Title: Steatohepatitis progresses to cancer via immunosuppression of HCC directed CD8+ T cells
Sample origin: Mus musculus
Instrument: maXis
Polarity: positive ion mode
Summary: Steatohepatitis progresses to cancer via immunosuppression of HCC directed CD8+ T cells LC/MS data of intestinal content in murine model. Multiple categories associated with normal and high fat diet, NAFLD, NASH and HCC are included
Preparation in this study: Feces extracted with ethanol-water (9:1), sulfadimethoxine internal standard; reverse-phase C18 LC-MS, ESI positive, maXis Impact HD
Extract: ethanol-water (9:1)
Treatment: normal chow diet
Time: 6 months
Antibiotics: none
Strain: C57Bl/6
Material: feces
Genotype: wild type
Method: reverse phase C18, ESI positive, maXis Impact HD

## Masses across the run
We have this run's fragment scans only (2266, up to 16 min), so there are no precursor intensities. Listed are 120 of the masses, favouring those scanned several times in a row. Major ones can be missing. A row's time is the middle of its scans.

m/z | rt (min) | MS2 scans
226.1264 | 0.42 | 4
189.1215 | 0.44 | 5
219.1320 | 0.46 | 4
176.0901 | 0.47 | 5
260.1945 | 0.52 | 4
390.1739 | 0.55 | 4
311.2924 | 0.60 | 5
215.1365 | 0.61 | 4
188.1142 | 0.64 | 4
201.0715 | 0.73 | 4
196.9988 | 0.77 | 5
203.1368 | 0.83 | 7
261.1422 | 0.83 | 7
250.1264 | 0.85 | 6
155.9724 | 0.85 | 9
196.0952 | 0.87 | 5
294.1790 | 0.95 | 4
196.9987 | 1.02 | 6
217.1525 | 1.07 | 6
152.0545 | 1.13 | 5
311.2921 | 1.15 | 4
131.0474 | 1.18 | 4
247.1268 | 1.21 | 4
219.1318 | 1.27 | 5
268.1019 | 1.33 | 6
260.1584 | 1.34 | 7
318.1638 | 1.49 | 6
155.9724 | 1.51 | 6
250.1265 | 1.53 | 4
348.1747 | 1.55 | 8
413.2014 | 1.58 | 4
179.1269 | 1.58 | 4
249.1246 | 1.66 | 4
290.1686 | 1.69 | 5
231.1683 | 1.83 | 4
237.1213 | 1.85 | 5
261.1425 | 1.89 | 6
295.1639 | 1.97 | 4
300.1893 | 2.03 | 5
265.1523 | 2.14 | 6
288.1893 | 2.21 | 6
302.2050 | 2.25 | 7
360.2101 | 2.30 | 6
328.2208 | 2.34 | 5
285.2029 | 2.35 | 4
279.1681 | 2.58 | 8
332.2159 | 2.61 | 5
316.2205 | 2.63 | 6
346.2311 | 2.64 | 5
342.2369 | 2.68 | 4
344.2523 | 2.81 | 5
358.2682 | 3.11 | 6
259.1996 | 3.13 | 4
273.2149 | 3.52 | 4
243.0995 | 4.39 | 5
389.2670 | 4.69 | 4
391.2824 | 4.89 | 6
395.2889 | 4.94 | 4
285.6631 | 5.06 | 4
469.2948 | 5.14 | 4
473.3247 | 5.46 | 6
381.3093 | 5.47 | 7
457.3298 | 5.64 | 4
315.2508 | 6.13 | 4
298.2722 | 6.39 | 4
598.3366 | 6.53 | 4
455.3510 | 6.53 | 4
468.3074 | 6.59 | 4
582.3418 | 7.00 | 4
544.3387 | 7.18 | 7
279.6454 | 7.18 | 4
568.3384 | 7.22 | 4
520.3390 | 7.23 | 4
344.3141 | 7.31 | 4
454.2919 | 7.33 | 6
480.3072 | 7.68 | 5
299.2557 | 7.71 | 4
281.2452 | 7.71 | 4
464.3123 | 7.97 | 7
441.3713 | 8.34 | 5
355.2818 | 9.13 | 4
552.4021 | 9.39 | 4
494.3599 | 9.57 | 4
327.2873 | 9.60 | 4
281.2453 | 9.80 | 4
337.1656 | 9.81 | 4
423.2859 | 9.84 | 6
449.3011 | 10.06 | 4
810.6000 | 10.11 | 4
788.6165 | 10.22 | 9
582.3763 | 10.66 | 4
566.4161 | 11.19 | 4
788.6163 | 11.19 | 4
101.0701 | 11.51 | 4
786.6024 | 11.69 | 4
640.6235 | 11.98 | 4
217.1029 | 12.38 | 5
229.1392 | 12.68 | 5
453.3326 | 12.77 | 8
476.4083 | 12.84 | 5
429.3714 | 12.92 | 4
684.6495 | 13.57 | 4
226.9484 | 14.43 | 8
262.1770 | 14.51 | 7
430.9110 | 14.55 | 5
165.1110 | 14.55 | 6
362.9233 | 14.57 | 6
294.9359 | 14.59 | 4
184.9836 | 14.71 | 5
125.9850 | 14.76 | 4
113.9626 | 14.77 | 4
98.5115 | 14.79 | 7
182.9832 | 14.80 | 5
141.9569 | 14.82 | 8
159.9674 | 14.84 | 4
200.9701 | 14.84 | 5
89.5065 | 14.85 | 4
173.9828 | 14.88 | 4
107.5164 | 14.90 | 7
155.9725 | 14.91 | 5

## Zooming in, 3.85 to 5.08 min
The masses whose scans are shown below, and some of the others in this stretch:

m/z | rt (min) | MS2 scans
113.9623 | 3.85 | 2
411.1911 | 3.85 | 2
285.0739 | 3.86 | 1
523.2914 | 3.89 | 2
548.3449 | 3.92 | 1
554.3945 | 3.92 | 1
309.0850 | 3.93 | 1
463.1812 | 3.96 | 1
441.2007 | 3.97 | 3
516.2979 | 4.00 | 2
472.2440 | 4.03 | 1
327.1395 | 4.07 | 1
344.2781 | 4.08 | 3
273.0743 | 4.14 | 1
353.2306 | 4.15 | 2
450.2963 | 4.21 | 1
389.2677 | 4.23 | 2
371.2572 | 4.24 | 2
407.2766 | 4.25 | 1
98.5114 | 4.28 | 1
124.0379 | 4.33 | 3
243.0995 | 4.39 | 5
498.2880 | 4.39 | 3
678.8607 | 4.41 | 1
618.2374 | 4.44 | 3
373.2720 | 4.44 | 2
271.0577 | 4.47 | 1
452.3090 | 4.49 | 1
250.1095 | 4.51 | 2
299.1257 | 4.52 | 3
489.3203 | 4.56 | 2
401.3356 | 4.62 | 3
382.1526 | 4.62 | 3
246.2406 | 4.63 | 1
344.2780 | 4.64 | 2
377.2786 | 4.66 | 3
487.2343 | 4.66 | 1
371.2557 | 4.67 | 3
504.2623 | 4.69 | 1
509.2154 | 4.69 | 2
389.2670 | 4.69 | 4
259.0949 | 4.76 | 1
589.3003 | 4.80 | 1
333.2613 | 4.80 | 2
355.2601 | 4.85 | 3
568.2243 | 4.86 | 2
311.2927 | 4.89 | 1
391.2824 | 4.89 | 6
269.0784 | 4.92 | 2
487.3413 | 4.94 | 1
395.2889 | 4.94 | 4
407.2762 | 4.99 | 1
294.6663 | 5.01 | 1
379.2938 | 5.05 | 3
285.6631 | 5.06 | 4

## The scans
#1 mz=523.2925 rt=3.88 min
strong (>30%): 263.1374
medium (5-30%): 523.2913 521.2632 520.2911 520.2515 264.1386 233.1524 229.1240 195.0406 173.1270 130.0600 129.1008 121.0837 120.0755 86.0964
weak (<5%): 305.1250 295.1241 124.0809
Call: By mass alone: 121.0837 C5H13O3+, 86.0964 C5H12N+. No confident formula. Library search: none.

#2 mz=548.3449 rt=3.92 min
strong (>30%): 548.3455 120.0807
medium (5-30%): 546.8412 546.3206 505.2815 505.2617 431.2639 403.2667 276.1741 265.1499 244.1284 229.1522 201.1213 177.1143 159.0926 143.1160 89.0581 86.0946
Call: By mass alone: 120.0807 C8H10N+, 89.0581 C4H9O2+, 86.0946 C5H12N+. No confident formula. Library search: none.

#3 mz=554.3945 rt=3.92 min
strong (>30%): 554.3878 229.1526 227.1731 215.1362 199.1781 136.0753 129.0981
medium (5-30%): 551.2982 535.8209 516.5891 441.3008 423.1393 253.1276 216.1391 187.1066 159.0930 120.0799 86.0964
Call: By mass alone: 136.0753 C8H10NO+, 120.0799 C8H10N+, 86.0964 C5H12N+. No confident formula. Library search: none.

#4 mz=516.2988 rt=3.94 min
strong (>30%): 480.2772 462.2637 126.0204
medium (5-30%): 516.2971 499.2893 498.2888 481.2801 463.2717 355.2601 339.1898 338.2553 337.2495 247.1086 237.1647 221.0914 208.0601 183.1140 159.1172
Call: [M+H]+ of C26H45NO7S; best candidate, uncertain: taurohyocholic acid, CC(CCC(=O)NCCS(=O)(=O)O)C1CCC2C3C(O)C(O)C4CC(O)CCC4(C)C3CCC12C.
Ranked candidates for C26H45NO7S [M+H]+: taurohyocholic acid, CC(CCC(=O)NCCS(=O)(=O)O)C1CCC2C3C(O)C(O)C4CC(O)CCC4(C)C3CCC12C (53%); CC(CCC(=O)NCCS(=O)(=O)O)C1CCC2C3CC(O)C4CC(O)CCC4(C)C3CC(O)C12C (7%); CC(CCC(=O)NCCS(=O)(=O)O)C1CCC2C3(O)CCC4CC(O)CCC4(C)C3CC(O)C12C (5%); none of these (35%)
Peaks: 516.2971 C26H46NO7S+ precursor; 499.2893 C26H45NO6S+•; 463.2717 C26H41NO4S+•; 462.2637 C26H40NO4S+ (3 H2O lost); 355.2601 C24H35O2+; 337.2495 C24H33O+; 247.1086 C18H15O+; 237.1647 C15H25S+; 183.1140 C14H15+; 126.0204 C2H8NO3S+

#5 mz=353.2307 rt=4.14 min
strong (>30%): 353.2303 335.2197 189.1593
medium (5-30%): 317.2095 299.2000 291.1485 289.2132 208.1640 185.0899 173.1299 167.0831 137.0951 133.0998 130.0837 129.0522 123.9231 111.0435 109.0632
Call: Likely formula C20H32O5 ([M+H]+, ion C20H33O5+).

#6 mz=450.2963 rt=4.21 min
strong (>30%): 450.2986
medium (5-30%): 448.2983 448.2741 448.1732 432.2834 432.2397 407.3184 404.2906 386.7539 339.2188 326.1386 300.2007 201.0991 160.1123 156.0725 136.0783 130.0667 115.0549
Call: Mass differences fit H2O to 432.2834, CH2O2 to 404.2906. No confident formula. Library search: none.

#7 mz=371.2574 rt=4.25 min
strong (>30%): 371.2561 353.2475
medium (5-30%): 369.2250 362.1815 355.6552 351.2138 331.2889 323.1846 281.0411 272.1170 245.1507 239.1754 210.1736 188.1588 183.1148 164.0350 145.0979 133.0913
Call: Tentative composition C24H35O3+. Much of the strong signal is not assigned to this ion.

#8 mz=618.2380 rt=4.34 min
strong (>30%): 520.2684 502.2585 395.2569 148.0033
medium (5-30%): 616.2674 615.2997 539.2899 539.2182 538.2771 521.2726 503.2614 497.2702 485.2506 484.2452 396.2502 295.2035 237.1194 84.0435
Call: Tentative composition C26H45NNaO10S2+.
Ranked candidates for C26H45NO10S2 [M+Na]+: 3-Sulfocholyltaurine, CC(CCC(=O)NCCS(=O)(=O)O)C1CCC2C3C(O)CC4CC(OS(=O)(=O)O)CCC4(C)C3CC(O)C12C (14%); CC(CCC(=O)NCCS(=O)(=O)O)C1CCC2C3C(OS(=O)(=O)O)CC4CC(O)CCC4(C)C3CC(O)C12C (4%); none of these (82%)
Peaks: 538.2771 C26H45NNaO7S+ (SO3 lost); 520.2684 C26H43NNaO6S+ (H2O4S lost); 148.0033 C2H7NNaO3S+; 84.0435 C4H6NO+

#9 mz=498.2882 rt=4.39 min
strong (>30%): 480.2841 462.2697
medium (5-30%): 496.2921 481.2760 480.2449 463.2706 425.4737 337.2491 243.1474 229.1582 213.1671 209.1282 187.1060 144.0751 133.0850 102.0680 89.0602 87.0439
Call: Tentative composition C26H44NO6S+.

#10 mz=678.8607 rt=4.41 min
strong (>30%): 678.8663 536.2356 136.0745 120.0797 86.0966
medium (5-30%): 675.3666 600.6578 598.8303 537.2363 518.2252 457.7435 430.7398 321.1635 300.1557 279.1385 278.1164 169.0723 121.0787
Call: By mass alone: 120.0797 C8H10N+, 86.0966 C5H12N+. No confident formula. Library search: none.

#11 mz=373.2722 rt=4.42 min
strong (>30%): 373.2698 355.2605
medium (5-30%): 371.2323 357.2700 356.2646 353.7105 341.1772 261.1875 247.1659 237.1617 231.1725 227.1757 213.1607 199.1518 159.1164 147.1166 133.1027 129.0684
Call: Composition C24H37O3+; not identified further.
Peaks: 373.2698 C24H37O3+ precursor; 355.2605 C24H35O2+ (H2O lost); 247.1659 C16H23O2+; 231.1725 C16H23O+; 213.1607 C16H21+; 159.1164 C12H15+; 147.1166 C11H15+; 129.0684 C10H9+

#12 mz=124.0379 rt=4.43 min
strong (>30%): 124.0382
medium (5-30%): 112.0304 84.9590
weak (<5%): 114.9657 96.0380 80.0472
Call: Composition C6H6NO2+; not identified further. This scan alone may not settle the call.

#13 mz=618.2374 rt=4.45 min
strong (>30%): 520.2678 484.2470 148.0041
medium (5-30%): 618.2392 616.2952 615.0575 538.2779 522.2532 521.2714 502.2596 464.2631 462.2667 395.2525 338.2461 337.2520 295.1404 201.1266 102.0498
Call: Tentatively 3-Sulfocholyltaurine, CC(CCC(=O)NCCS(=O)(=O)O)C1CCC2C3C(O)CC4CC(OS(=O)(=O)O)CCC4(C)C3CC(O)C12C or a related isomer (C26H45NO10S2, [M+Na]+). Class: Steroids and steroid derivatives.
Ranked candidates for C26H45NO10S2 [M+Na]+: 3-Sulfocholyltaurine, CC(CCC(=O)NCCS(=O)(=O)O)C1CCC2C3C(O)CC4CC(OS(=O)(=O)O)CCC4(C)C3CC(O)C12C (12%); CC(CCC(=O)NCCS(=O)(=O)O)C1CCC2C3C(OS(=O)(=O)O)CC4CC(O)CCC4(C)C3CC(O)C12C (3%); none of these (85%)
Peaks: 618.2392 C26H45NNaO10S2+ precursor; 538.2779 C26H45NNaO7S+ (SO3 lost); 522.2532 C24H44NO7S2+ (C2HNaO3 lost); 520.2678 C26H43NNaO6S+ (H2O4S lost); 201.1266 C14H17O+; 148.0041 C4H6NO3S+

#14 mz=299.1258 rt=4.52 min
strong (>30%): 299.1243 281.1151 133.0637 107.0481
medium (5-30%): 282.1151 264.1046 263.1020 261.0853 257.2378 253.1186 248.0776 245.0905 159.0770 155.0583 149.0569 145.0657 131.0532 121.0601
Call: [M+H]+ of C18H18O4; probably Enterolactone, O=C1OCC(Cc2cccc(O)c2)C1Cc1cccc(O)c1 or a near isomer. This scan alone may not settle the call.
Ranked candidates for C18H18O4 [M+H]+: Enterolactone, O=C1OCC(Cc2cccc(O)c2)C1Cc1cccc(O)c1 (31%); 3,4-bis[(4-hydroxyphenyl)methyl]oxolan-2-one, O=C1OCC(Cc2ccc(O)cc2)C1Cc1ccc(O)cc1 (3%); none of these (66%)
Peaks: 299.1243 C18H19O4+ precursor; 281.1151 C18H17O3+ (H2O lost); 253.1186 C17H17O2+ (CH2O2 lost); 133.0637 C9H9O+; 107.0481 C7H7O+

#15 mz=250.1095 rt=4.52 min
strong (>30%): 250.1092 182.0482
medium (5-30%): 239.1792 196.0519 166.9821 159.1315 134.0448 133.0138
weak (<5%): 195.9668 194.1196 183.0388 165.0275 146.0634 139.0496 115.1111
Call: [M+H]+ of C11H15N5S; best candidate, uncertain: N-(3-methylbut-2-enyl)-2-methylsulfanyl-7H-purin-6-amine, CSc1nc(NCC=C(C)C)c2[nH]cnc2n1. This scan alone may not settle the call.
Ranked candidates for C11H15N5S [M+H]+: N-(3-methylbut-2-enyl)-2-methylsulfanyl-7H-purin-6-amine, CSc1nc(NCC=C(C)C)c2[nH]cnc2n1 (51%); none of these (49%)
Peaks: 250.1092 C11H16N5S+ precursor; 182.0482 C6H8N5S+ (C5H8 lost); 134.0448 C5H4N5+

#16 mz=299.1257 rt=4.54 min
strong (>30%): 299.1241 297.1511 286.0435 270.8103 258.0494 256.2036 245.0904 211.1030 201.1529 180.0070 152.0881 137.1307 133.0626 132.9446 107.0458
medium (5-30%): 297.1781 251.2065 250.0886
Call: Tentative composition C18H19O4+. Much of the strong signal is not assigned to this ion.

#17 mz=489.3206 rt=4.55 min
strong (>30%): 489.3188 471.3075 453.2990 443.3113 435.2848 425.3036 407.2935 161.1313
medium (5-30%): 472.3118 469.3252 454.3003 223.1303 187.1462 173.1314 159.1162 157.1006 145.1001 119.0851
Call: Composition C29H45O6+; not identified further.
Peaks: 489.3188 C29H45O6+ precursor; 471.3075 C29H43O5+ (H2O lost); 453.2990 C29H41O4+ (2 H2O lost); 443.3113 C28H43O4+ (CH2O2 lost); 435.2848 C29H39O3+ (3 H2O lost); 425.3036 C28H41O3+ (CH2O2 + H2O lost); 407.2935 C28H39O2+; 223.1303 C13H19O3+; 187.1462 C14H19+; 173.1314 C13H17+; 161.1313 C12H17+; 159.1162 C12H15+; 157.1006 C12H13+; 145.1001 C11H13+; 119.0851 C9H11+

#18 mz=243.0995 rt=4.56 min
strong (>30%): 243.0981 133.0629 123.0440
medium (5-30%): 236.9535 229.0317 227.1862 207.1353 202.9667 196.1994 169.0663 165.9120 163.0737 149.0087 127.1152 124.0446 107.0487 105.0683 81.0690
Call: Likely formula C15H14O3 ([M+H]+, ion C15H15O3+). This scan alone may not settle the call.
Ranked candidates for C15H14O3 [M+H]+: Equol, Oc1ccc(C2COc3cc(O)ccc3C2)cc1 (32%); 3-(3-hydroxyphenyl)-3,4-dihydro-2H-1-benzopyran-7-ol, Oc1cccc(C2COc3cc(O)ccc3C2)c1 (6%); none of these (62%)
Peaks: 243.0981 C15H15O3+ precursor; 163.0737 C10H11O2+ (C5H4O lost); 133.0629 C9H9O+; 123.0440 C7H7O2+; 107.0487 C7H7O+; 105.0683 C8H9+; 81.0690 C6H9+

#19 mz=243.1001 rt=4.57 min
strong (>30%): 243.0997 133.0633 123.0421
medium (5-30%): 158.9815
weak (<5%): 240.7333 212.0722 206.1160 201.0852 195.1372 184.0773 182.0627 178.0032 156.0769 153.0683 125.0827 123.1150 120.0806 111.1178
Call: Likely formula C15H14O3 ([M+H]+, ion C15H15O3+).
Ranked candidates for C15H14O3 [M+H]+: Equol, Oc1ccc(C2COc3cc(O)ccc3C2)cc1 (35%); 3-(3-hydroxyphenyl)-3,4-dihydro-2H-1-benzopyran-7-ol, Oc1cccc(C2COc3cc(O)ccc3C2)c1 (7%); none of these (58%)
Peaks: 243.0997 C15H15O3+ precursor; 133.0633 C9H9O+; 123.0421 C7H7O2+

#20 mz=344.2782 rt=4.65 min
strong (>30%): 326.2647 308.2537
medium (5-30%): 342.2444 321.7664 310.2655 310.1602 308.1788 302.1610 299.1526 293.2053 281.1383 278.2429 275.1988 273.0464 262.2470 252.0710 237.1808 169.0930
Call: Composition C19H38NO4+; not identified further.
Peaks: 326.2647 C19H36NO3+ (H2O lost); 308.2537 C19H34NO2+ (2 H2O lost)

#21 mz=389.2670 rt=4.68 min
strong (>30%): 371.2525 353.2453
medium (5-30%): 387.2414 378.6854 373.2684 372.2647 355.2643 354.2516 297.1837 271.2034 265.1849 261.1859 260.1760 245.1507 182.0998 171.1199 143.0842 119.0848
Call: Composition C24H37O4+; not identified further.
Ranked candidates for C24H36O4 [M+H]+: 3,12-Diketocholanic acid, CC(CCC(=O)O)C1CCC2C3CCC4CC(=O)CCC4(C)C3CC(=O)C12C (25%); 3alpha-Hydroxy-15-oxo-5beta-chol-8-en-24-oic Acid, CC(CCC(=O)O)C1CC(=O)C2C3=C(CCC21C)C1(C)CCC(O)CC1CC3 (7%); 3,11-Dioxo-5beta-cholan-24-oic Acid, CC(CCC(=O)O)C1CCC2C3CCC4CC(=O)CCC4(C)C3C(=O)CC12C (4%); none of these (64%)
Peaks: 372.2647 C24H36O3+•; 371.2525 C24H35O3+ (H2O lost); 353.2453 C24H33O2+ (2 H2O lost); 271.2034 C19H27O+; 245.1507 C16H21O2+; 143.0842 C11H11+; 119.0848 C9H11+

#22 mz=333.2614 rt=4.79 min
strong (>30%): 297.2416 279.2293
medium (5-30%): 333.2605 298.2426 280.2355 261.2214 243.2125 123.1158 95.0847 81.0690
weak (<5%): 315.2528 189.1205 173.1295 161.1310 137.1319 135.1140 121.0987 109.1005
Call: Likely formula C18H36O5 ([M+H]+, ion C18H37O5+). Class: Fatty Acyls.
Peaks: 333.2605 C18H37O5+ precursor; 297.2416 C18H33O3+ (2 H2O lost); 279.2293 C18H31O2+ (3 H2O lost); 161.1310 C12H17+; 123.1158 C9H15+; 95.0847 C7H11+; 81.0690 C6H9+

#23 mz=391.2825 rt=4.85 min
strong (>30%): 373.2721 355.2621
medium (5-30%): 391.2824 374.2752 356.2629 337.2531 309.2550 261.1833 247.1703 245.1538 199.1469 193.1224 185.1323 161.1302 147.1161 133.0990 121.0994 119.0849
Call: Composition C24H39O4+; not identified further.
Peaks: 391.2824 C24H39O4+ precursor; 373.2721 C24H37O3+ (H2O lost); 355.2621 C24H35O2+ (2 H2O lost); 309.2550 C23H33+; 261.1833 C17H25O2+; 199.1469 C15H19+; 161.1302 C12H17+; 147.1161 C11H15+; 133.0990 C10H13+; 121.0994 C9H13+; 119.0849 C9H11+

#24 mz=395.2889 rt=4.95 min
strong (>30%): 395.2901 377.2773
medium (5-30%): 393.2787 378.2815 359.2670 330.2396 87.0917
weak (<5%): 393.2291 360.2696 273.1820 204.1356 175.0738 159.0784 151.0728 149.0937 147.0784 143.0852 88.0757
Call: Tentative composition C22H39N2O4+.
Peaks: 395.2901 C22H39N2O4+ precursor; 377.2773 C22H37N2O3+ (H2O lost); 359.2670 C22H35N2O2+ (2 H2O lost); 330.2396 C21H32NO2+; 204.1356 C13H18NO+; 175.0738 C11H11O2+; 159.0784 C11H11O+; 149.0937 C10H13O+; 147.0784 C10H11O+; 143.0852 C11H11+; 88.0757 C4H10NO+; 87.0917 C4H11N2+

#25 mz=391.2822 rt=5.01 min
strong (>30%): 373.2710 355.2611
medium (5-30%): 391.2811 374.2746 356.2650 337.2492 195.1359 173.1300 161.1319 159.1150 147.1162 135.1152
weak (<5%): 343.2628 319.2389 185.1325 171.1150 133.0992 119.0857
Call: Composition C24H39O4+; not identified further. Class: Steroids and steroid derivatives.
Peaks: 391.2811 C24H39O4+ precursor; 373.2710 C24H37O3+ (H2O lost); 355.2611 C24H35O2+ (2 H2O lost); 337.2492 C24H33O+ (3 H2O lost); 319.2389 C24H31+; 195.1359 C12H19O2+; 173.1300 C13H17+; 161.1319 C12H17+; 159.1150 C12H15+; 147.1162 C11H15+; 135.1152 C10H15+; 133.0992 C10H13+

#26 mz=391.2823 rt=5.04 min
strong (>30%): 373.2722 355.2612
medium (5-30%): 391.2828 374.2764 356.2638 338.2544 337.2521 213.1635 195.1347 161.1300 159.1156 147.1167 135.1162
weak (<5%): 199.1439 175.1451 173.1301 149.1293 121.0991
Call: Tentative: cholic acid (C24H40O5, [M+H-H2O]+), CC(CCC(=O)O)C1CCC2C3C(O)CC4CC(O)CCC4(C)C3CC(O)C12C, or a close isomer.
Peaks: 391.2828 C24H39O4+ precursor; 373.2722 C24H37O3+ (H2O lost); 355.2612 C24H35O2+ (2 H2O lost); 173.1301 C13H17+; 161.1300 C12H17+; 159.1156 C12H15+; 147.1167 C11H15+; 135.1162 C10H15+; 121.0991 C9H13+

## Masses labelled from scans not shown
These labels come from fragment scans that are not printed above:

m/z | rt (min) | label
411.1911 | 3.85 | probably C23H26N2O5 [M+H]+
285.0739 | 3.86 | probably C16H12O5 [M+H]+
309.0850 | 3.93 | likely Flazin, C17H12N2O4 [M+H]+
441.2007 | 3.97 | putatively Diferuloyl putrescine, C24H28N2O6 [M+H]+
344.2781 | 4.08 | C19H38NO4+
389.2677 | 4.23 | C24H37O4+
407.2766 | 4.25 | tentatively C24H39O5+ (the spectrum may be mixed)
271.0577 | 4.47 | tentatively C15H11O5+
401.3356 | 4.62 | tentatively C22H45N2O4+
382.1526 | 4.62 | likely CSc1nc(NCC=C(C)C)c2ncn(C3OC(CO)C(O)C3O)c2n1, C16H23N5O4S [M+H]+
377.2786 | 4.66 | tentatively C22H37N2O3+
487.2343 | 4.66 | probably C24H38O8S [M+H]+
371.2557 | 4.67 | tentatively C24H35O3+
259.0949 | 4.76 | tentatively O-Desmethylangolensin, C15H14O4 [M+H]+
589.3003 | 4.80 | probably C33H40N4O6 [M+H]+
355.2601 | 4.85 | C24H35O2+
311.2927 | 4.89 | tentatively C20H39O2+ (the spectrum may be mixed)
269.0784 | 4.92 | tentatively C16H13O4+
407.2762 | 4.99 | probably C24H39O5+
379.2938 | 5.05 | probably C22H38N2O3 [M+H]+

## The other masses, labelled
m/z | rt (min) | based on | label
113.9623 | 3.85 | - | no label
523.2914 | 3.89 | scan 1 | no label
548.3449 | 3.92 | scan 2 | no label
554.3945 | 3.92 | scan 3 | no label
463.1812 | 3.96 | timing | probably [M+Na]+ of the molecule that gives 441.2007 (putatively Diferuloyl putrescine)
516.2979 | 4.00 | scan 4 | tentatively taurohyocholic acid, C26H45NO7S [M+H]+
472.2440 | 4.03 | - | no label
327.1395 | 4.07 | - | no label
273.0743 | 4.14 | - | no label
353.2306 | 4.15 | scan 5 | probably C20H32O5 [M+H]+
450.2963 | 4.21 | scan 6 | no label
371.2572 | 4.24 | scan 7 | tentatively C24H35O3+ (the spectrum may be mixed)
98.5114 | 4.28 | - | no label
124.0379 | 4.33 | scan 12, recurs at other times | probably C6H6NO2+ (perhaps background, or a peak's tail)
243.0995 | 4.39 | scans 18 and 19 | probably C15H14O3 [M+H]+
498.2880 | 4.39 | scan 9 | tentatively C26H44NO6S+
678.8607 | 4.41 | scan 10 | no label
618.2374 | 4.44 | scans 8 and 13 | tentatively 3-Sulfocholyltaurine or an isomer, C26H45NO10S2 [M+Na]+
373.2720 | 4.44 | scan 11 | C24H37O3+
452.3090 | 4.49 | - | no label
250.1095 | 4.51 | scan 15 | tentatively N-(3-methylbut-2-enyl)-2-methylsulfanyl-7H-purin-6-amine, C11H15N5S [M+H]+
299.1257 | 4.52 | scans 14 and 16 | likely Enterolactone or an isomer, C18H18O4 [M+H]+
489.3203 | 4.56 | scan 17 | C29H45O6+
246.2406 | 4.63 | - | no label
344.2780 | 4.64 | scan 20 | C19H38NO4+
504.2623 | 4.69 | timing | probably [M+NH4]+ of the molecule that gives 487.2343 (C24H38O8S)
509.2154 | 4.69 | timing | probably [M+Na]+ of the molecule that gives 487.2343 (C24H38O8S)
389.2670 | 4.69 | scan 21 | C24H37O4+
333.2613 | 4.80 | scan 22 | probably C18H36O5 [M+H]+
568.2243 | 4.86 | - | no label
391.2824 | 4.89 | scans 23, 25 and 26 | tentatively cholic acid or an isomer, C24H40O5 [M+H-H2O]+
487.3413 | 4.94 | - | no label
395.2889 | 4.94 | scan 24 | tentatively C22H39N2O4+
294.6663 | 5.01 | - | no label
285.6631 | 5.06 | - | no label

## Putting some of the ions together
- At 3.97 min, 2 masses probably come from one molecule, putatively Diferuloyl putrescine (C24H28N2O6): 441.2007 [M+H]+ and 463.1812 [M+Na]+.
- At 4.66 min, 3 masses probably come from one molecule, C24H38O8S: 487.2343 [M+H]+, 509.2154 [M+Na]+ and 504.2623 [M+NH4]+.